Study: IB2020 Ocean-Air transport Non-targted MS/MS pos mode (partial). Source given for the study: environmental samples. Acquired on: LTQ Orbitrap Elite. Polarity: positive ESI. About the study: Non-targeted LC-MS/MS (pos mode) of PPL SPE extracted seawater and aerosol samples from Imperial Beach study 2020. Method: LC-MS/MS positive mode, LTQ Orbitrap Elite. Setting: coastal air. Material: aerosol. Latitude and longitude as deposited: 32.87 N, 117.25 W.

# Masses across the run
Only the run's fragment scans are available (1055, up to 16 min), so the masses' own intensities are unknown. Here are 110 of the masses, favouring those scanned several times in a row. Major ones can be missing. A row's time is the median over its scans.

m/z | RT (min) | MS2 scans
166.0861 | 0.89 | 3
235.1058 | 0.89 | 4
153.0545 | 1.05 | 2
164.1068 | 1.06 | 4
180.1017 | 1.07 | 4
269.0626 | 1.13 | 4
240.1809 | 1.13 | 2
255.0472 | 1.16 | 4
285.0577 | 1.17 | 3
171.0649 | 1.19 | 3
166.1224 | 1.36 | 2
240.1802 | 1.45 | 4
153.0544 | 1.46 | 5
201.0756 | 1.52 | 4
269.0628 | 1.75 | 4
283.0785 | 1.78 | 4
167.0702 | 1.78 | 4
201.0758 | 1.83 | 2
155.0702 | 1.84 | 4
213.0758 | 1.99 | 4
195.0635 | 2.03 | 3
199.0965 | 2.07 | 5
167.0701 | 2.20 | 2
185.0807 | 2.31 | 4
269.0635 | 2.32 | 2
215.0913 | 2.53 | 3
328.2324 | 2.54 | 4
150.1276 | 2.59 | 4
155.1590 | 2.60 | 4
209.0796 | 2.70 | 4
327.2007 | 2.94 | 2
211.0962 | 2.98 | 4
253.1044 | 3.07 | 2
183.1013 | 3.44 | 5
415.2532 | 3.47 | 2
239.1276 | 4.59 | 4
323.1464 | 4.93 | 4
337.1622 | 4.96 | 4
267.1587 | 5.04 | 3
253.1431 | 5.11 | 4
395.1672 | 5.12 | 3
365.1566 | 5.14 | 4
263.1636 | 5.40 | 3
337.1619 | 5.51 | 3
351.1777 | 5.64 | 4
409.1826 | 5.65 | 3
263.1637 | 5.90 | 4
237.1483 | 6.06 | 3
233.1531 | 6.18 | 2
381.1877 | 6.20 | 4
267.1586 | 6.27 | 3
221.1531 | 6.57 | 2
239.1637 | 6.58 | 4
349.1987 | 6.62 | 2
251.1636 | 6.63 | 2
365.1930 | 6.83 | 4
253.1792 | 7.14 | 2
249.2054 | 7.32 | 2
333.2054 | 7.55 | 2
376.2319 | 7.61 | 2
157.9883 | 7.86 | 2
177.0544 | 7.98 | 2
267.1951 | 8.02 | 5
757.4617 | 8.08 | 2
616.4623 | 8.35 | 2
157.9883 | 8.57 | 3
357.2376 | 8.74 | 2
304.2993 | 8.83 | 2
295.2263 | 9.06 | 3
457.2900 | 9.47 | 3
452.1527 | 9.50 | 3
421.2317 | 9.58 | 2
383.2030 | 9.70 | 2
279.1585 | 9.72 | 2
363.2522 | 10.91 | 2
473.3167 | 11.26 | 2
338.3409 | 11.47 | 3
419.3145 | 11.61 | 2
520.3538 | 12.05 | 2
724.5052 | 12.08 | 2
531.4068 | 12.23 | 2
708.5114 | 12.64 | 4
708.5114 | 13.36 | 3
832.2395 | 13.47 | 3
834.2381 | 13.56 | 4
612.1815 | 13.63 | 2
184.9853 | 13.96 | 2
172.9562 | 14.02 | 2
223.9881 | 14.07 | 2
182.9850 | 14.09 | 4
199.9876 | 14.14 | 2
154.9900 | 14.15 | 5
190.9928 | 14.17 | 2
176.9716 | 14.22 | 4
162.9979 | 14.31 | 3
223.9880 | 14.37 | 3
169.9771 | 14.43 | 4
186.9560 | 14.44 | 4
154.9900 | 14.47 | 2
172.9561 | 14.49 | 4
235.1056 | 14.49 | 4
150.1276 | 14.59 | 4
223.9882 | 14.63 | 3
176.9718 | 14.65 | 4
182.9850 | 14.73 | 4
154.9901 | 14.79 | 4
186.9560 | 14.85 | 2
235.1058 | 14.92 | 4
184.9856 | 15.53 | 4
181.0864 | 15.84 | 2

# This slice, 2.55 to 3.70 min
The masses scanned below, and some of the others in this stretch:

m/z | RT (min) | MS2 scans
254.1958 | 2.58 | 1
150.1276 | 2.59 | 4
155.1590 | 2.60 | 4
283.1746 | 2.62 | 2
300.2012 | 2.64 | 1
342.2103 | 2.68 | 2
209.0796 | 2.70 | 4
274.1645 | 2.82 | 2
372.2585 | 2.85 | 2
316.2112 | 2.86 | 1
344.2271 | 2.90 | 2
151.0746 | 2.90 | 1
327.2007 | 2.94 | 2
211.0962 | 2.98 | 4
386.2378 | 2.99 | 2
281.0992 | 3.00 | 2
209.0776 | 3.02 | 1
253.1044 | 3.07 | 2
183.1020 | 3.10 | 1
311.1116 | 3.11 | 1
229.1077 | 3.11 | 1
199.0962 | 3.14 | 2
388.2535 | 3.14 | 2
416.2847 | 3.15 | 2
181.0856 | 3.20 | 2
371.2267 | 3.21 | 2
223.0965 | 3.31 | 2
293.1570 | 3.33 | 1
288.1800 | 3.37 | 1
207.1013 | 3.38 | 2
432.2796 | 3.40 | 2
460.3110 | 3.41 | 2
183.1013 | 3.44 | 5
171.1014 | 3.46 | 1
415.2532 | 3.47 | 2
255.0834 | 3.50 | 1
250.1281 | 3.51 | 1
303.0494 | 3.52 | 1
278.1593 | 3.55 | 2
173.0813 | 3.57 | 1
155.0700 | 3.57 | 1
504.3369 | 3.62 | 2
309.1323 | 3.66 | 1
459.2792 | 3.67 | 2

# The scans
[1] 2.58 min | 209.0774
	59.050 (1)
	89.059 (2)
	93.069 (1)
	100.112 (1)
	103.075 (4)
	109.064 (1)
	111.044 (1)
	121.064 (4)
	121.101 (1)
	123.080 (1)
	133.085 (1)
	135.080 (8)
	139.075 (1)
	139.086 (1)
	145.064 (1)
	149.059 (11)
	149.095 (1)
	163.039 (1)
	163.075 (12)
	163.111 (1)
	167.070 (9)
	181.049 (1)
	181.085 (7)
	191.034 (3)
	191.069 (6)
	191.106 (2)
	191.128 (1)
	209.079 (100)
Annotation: By mass alone: 139.086 C7H11N2O+, 139.075 C8H11O2+, 133.085 C6H13O3+, 123.080 C8H11O+, 111.044 C6H7O2+, 109.064 C7H9O+, 103.075 C5H11O2+, 93.069 C7H9+, 89.059 C4H9O2+. Formula: undetermined. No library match.

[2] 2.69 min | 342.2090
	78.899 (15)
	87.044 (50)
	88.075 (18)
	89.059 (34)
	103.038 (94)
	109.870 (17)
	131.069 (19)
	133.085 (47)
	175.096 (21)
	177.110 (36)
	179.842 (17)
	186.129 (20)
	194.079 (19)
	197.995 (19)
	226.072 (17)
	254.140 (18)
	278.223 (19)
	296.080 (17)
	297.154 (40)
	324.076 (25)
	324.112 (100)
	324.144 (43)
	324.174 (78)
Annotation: By mass alone: 133.085 C6H13O3+, 103.038 C4H7O3+, 89.059 C4H9O2+, 88.075 C4H10NO+, 87.044 C4H7O2+. Formula: undetermined. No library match.

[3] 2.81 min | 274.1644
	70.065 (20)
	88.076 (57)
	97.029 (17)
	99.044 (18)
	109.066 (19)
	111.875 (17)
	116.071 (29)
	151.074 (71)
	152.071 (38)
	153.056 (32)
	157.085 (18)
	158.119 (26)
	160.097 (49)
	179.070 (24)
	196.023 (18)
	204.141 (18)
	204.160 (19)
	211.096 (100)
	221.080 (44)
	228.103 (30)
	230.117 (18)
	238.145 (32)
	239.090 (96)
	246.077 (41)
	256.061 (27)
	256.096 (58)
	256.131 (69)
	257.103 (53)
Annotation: Tentative composition C13H24NO5+.

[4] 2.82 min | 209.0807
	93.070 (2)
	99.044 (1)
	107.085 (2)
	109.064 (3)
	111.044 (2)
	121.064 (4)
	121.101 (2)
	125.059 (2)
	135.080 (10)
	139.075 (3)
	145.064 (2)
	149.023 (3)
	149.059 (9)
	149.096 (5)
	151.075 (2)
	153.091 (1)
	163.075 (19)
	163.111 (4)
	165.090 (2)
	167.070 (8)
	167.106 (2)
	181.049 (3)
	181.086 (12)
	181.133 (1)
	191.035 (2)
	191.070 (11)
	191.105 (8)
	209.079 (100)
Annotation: Ion formula C11H13O4+; adduct and structure open.
Annotated peaks:
  93.070 = C7H9+
  99.044 = C5H7O2+
  107.085 = C8H11+
  109.064 = C7H9O+
  111.044 = C6H7O2+
  121.064 = C8H9O+
  121.101 = C9H13+
  125.059 = C7H9O2+
  135.080 = C9H11O+
  139.075 = C8H11O2+
  145.064 = C10H9O+
  149.023 = C8H5O3+
  149.059 = C9H9O2+
  151.075 = C9H11O2+
  153.091 = C9H13O2+
  163.075 = C10H11O2+
  165.090 = C10H13O2+
  167.070 = C9H11O3+
  181.049 = C9H9O4+
  181.086 = C10H13O3+
  191.070 = C11H11O3+
  209.079 = precursor

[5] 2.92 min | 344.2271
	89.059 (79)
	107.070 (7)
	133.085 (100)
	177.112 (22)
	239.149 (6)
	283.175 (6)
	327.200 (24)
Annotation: [M+NH4]+ of C14H30O8: heptaethylene glycol, OCCOCCOCCOCCOCCOCCOCCO.
Annotated peaks:
  89.059 = C4H9O2+
  107.070 = C4H11O3+
  133.085 = C6H13O3+
  177.112 = C8H17O4+
  239.149 = C10H23O6+
  283.175 = C12H27O7+
  327.200 = C14H31O8+
Possible structures for C14H30O8 [M+NH4]+ (probability):
  heptaethylene glycol, OCCOCCOCCOCCOCCOCCOCCO: 0.94
  not listed: 0.06

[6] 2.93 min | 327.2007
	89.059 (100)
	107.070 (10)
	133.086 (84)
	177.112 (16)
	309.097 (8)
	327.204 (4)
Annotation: Elutes with scan 5, and the two masses fit one molecule, C14H30O8, as [M+NH4]+ there and [M+H]+ here. [M+H]+ of C14H30O8; probably heptaethylene glycol, OCCOCCOCCOCCOCCOCCOCCO or a near isomer.
Annotated peaks:
  89.059 = C4H9O2+
  107.070 = C4H11O3+
  133.086 = C6H13O3+
  177.112 = C8H17O4+
  327.204 = precursor
Possible structures for C14H30O8 [M+H]+ (probability):
  heptaethylene glycol, OCCOCCOCCOCCOCCOCCOCCO: 0.42
  not listed: 0.58

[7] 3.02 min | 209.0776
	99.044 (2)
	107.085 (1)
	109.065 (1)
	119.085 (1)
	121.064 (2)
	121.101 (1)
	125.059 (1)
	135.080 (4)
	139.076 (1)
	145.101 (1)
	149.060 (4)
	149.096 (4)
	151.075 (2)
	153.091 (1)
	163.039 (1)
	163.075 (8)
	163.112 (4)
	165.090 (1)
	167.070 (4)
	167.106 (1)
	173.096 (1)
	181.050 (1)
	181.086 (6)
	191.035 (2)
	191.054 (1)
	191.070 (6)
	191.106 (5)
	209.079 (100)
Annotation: By mass alone: 167.070 C9H11O3+, 153.091 C9H13O2+, 125.059 C7H9O2+, 109.065 C7H9O+, 107.085 C8H11+, 99.044 C5H7O2+. Formula: undetermined. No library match.

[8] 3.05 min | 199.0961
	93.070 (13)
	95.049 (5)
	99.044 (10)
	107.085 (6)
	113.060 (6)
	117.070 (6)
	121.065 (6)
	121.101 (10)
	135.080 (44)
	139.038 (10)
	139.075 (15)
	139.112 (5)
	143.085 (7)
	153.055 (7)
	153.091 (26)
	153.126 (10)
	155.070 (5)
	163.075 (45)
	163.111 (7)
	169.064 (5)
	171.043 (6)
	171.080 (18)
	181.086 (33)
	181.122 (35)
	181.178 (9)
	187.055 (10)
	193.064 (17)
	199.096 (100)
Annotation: C10H15O4+; most likely C10H14O4 as [M+H]+. No structure assigned.
Annotated peaks:
  93.070 = C7H9+
  95.049 = C6H7O+
  99.044 = C5H7O2+
  107.085 = C8H11+
  113.060 = C6H9O2+
  117.070 = C9H9+
  121.065 = C8H9O+
  121.101 = C9H13+
  135.080 = C9H11O+
  139.038 = C7H7O3+
  139.075 = C8H11O2+
  153.055 = C8H9O3+
  153.091 = C9H13O2+
  155.070 = C8H11O3+
  163.075 = C10H11O2+
  181.086 = C10H13O3+
  199.096 = precursor

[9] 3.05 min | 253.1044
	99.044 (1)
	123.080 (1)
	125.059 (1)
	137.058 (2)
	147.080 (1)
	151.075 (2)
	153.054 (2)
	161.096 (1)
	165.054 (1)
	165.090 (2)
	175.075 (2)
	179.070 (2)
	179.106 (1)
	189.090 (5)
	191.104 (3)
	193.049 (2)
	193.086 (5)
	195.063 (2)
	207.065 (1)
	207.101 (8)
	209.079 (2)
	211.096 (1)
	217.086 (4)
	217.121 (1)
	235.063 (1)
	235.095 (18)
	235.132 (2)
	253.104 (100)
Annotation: Tentative composition C11H18NaO5+. The call may need more than this one scan.

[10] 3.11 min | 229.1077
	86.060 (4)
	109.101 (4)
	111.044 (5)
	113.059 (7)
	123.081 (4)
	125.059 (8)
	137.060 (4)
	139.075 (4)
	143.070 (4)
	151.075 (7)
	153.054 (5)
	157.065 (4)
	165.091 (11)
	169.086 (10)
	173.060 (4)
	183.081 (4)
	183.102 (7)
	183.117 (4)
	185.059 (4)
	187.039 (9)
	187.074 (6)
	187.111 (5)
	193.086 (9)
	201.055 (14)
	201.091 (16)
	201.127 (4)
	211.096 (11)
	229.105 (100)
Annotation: Neutral losses: H2O to 211.096, 2 H2O to 193.086, C2H4O2 to 169.086, CH2O2 + H2O to 165.091. By mass alone: 165.091 C10H13O2+, 153.054 C8H9O3+, 151.075 C9H11O2+, 143.070 C7H11O3+, 139.075 C8H11O2+, 137.060 C8H9O2+, 125.059 C7H9O2+, 123.081 C8H11O+, 113.059 C6H9O2+, 111.044 C6H7O2+, 109.101 C8H13+, 86.060 C4H8NO+. Formula: undetermined. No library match.

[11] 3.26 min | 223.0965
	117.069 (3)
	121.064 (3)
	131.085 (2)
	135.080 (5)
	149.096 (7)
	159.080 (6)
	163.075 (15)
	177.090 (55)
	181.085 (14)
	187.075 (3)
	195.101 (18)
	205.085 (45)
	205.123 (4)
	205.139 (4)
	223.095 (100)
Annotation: Ion formula C12H15O4+; adduct and structure open.
Annotated peaks:
  117.069 = C9H9+
  121.064 = C8H9O+
  131.085 = C10H11+
  135.080 = C9H11O+
  149.096 = C10H13O+
  159.080 = C11H11O+
  163.075 = C10H11O2+
  177.090 = C11H13O2+
  181.085 = C10H13O3+
  187.075 = C12H11O2+
  195.101 = C11H15O3+
  205.085 = C12H13O3+
  223.095 = precursor

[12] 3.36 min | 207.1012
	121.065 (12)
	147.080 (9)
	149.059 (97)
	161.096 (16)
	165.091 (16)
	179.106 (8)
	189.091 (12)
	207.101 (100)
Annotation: Ion formula C12H15O3+; adduct and structure open.
Annotated peaks:
  121.065 = C8H9O+
  147.080 = C10H11O+
  149.059 = C9H9O2+
  161.096 = C11H13O+
  165.091 = C10H13O2+
  179.106 = C11H15O2+
  189.091 = C12H13O2+
  207.101 = precursor

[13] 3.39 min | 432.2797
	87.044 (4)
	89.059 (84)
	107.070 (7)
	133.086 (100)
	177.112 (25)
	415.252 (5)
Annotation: [M+NH4]+ of C18H38O10, probably Nonaethylene glycol, OCCOCCOCCOCCOCCOCCOCCOCCOCCO. Class: Organooxygen compounds.
Annotated peaks:
  87.044 = C4H7O2+
  89.059 = C4H9O2+
  107.070 = C4H11O3+
  133.086 = C6H13O3+
  177.112 = C8H17O4+
  415.252 = C18H39O10+
Possible structures for C18H38O10 [M+NH4]+ (probability):
  Nonaethylene glycol, OCCOCCOCCOCCOCCOCCOCCOCCOCCO: 0.88
  not listed: 0.12

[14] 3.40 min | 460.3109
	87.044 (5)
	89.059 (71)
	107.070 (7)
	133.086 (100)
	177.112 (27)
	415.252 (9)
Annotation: Tentatively PEG-10EO, CCOCCOCCOCCOCCOCCOCCOCCOCCOCCO (C20H42O10, [M+NH4]+). Class: Organooxygen compounds.
Annotated peaks:
  87.044 = C4H7O2+
  89.059 = C4H9O2+
  107.070 = C4H11O3+
  133.086 = C6H13O3+
  177.112 = C8H17O4+
  415.252 = C18H39O10+
Possible structures for C20H42O10 [M+NH4]+ (probability):
  PEG-10EO, CCOCCOCCOCCOCCOCCOCCOCCOCCOCCO: 0.54
  not listed: 0.46

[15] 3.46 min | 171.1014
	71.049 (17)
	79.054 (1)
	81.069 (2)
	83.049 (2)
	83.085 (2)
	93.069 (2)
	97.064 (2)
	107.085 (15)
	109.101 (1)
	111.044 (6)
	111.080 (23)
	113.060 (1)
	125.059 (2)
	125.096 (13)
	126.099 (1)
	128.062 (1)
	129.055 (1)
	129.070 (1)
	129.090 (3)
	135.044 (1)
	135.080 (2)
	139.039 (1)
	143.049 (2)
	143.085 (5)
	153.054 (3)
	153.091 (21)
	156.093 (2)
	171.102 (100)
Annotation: C9H15O3+; most likely C9H14O3 as [M+H]+. No structure assigned.
Annotated peaks:
  71.049 = C4H7O+
  79.054 = C6H7+
  81.069 = C6H9+
  83.049 = C5H7O+
  83.085 = C6H11+
  93.069 = C7H9+
  97.064 = C6H9O+
  107.085 = C8H11+
  109.101 = C8H13+
  111.044 = C6H7O2+
  111.080 = C7H11O+
  113.060 = C6H9O2+
  125.059 = C7H9O2+
  125.096 = C8H13O+
  129.055 = C6H9O3+
  129.090 = C7H13O2+
  135.080 = C9H11O+
  153.091 = C9H13O2+
  171.102 = precursor

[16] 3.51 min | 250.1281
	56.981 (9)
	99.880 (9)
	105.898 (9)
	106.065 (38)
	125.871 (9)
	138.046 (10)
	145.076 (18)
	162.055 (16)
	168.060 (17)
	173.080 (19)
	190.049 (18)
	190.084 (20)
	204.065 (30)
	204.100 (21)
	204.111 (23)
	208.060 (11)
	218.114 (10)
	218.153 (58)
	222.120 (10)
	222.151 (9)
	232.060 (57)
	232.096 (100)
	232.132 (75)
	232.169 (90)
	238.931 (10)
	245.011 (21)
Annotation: Ion formula C10H20NO6+; adduct and structure open. This scan alone may not settle the call.

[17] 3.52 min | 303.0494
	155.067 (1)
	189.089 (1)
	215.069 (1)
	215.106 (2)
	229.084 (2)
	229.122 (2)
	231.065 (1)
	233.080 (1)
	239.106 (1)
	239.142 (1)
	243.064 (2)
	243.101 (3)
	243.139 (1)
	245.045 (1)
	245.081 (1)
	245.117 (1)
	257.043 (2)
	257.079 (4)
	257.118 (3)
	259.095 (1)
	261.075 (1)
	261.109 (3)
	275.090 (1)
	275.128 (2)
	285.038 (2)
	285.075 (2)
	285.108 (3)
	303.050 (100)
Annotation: Tentative composition C15H11O7+.

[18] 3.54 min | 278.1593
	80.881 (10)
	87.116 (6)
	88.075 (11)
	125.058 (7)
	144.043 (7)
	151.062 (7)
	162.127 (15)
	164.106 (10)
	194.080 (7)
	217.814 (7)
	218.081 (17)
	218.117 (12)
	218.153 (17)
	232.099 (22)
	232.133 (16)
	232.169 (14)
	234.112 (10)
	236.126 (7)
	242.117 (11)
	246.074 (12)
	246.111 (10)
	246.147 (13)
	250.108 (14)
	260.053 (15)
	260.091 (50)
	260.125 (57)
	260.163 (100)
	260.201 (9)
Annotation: Tentative composition C12H24NO6+. Another ion of the same compound would help confirm this.

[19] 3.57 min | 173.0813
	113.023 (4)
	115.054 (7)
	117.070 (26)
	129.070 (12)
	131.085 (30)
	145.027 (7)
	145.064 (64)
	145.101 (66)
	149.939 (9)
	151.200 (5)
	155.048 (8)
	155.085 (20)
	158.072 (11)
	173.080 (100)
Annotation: By mass alone: 131.085 C10H11+, 129.070 C10H9+, 117.070 C9H9+, 115.054 C9H7+, 113.023 C5H5O3+. Formula: undetermined. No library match.

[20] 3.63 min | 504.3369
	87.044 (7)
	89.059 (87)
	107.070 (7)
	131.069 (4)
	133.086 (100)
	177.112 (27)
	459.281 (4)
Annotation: Tentatively CCOCCOCCOCCOCCOCCOCCOCCOCCOCCOCCO (C22H46O11, [M+NH4]+). Class: Organooxygen compounds.
Annotated peaks:
  87.044 = C4H7O2+
  89.059 = C4H9O2+
  107.070 = C4H11O3+
  131.069 = C6H11O3+
  133.086 = C6H13O3+
  177.112 = C8H17O4+
Possible structures for C22H46O11 [M+NH4]+ (probability):
  CCOCCOCCOCCOCCOCCOCCOCCOCCOCCOCCO: 0.64
  OCCOCCOCCOCCOCCCCOCCOCCOCCOCCOCCO: 0.03
  not listed: 0.33

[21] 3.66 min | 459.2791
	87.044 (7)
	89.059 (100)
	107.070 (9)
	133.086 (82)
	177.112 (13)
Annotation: [M+H]+ of C20H42O11, probably decaethylene glycol, OCCOCCOCCOCCOCCOCCOCCOCCOCCOCCO. Class: Organooxygen compounds.
Annotated peaks:
  87.044 = C4H7O2+
  89.059 = C4H9O2+
  107.070 = C4H11O3+
  133.086 = C6H13O3+
  177.112 = C8H17O4+
Possible structures for C20H42O11 [M+H]+ (probability):
  decaethylene glycol, OCCOCCOCCOCCOCCOCCOCCOCCOCCOCCO: 0.70
  not listed: 0.30

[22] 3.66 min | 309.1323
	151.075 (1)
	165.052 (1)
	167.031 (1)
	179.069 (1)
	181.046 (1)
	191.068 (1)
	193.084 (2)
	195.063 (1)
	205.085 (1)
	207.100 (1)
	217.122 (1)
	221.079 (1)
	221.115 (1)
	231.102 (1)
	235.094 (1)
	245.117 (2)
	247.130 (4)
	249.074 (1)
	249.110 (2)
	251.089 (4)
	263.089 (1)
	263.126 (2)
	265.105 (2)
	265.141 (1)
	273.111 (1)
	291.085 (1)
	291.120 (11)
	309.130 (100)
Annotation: Neutral losses: 2 H2O to 273.111, CH2O2 to 263.126, C2H4O2 to 249.110, CH2O2 + H2O to 245.117. By mass alone: 151.075 C9H11O2+. Formula: undetermined. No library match.

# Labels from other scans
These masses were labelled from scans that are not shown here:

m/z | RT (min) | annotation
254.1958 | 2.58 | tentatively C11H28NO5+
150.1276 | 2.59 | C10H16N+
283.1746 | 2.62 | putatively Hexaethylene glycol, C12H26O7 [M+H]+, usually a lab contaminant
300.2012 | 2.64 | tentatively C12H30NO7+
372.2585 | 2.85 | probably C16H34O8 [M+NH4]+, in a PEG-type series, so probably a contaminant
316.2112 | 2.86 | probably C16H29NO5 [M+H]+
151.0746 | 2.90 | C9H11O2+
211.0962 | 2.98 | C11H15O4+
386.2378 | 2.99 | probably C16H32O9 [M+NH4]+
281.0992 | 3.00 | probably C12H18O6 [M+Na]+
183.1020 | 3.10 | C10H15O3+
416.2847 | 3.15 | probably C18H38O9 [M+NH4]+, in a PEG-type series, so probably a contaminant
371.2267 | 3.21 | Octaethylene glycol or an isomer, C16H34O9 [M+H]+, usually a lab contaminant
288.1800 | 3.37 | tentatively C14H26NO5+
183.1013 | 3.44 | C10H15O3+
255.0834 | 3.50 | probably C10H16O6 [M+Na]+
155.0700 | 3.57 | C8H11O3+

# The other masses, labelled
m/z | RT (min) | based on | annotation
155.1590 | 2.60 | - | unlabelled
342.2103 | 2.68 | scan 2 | unlabelled
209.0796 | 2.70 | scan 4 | C11H13O4+
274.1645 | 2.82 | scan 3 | tentatively C13H24NO5+
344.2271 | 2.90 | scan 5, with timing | probably [M+NH4]+ of the molecule that gives 327.2007 (likely heptaethylene glycol or an isomer), usually a lab contaminant
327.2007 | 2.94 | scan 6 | likely heptaethylene glycol or an isomer, C14H30O8 [M+H]+, usually a lab contaminant
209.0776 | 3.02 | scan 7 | unlabelled
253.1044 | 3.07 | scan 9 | tentatively C11H18NaO5+
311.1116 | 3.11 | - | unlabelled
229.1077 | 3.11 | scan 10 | unlabelled
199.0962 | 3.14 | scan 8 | probably C10H14O4 [M+H]+
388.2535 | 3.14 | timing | probably [M+NH4]+ of the molecule that gives 371.2267 (Octaethylene glycol or an isomer), usually a lab contaminant
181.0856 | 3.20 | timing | probably [M+H-H2O]+ of the molecule that gives 199.0962 (C10H14O4)
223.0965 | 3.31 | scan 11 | C12H15O4+
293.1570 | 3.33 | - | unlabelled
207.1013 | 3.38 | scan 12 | C12H15O3+
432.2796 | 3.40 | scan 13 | likely Nonaethylene glycol, C18H38O10 [M+NH4]+, usually a lab contaminant
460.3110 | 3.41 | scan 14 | tentatively PEG-10EO, C20H42O10 [M+NH4]+, usually a lab contaminant
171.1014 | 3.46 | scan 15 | probably C9H14O3 [M+H]+
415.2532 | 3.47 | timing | probably [M+H]+ of the molecule that gives 432.2796 (likely Nonaethylene glycol), usually a lab contaminant
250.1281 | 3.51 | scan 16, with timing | probably [M+NH4]+ of the molecule that gives 255.0834 (C10H16O6)
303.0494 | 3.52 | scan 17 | tentatively C15H11O7+
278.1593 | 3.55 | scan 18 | tentatively C12H24NO6+
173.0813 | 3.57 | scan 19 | unlabelled
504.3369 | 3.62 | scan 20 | tentatively CCOCCOCCOCCOCCOCCOCCOCCOCCOCCOCCO, C22H46O11 [M+NH4]+, usually a lab contaminant
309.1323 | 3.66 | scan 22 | unlabelled
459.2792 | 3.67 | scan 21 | likely decaethylene glycol, C20H42O11 [M+H]+, usually a lab contaminant

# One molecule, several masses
- At 2.94 min, 2 masses probably come from one molecule, likely heptaethylene glycol or an isomer (C14H30O8), usually a lab contaminant: 327.2007 [M+H]+ and 344.2271 [M+NH4]+.
- At 3.14 min, 2 masses probably come from one molecule, C10H14O4: 199.0962 [M+H]+ and 181.0856 [M+H-H2O]+.
- At 3.21 min, 2 masses probably come from one molecule, Octaethylene glycol or an isomer (C16H34O9), usually a lab contaminant: 371.2267 [M+H]+ and 388.2535 [M+NH4]+.
- At 3.40 min, 2 masses probably come from one molecule, likely Nonaethylene glycol (C18H38O10), usually a lab contaminant: 432.2796 [M+NH4]+ and 415.2532 [M+H]+.
- At 3.50 min, 2 masses probably come from one molecule, C10H16O6: 255.0834 [M+Na]+ and 250.1281 [M+NH4]+.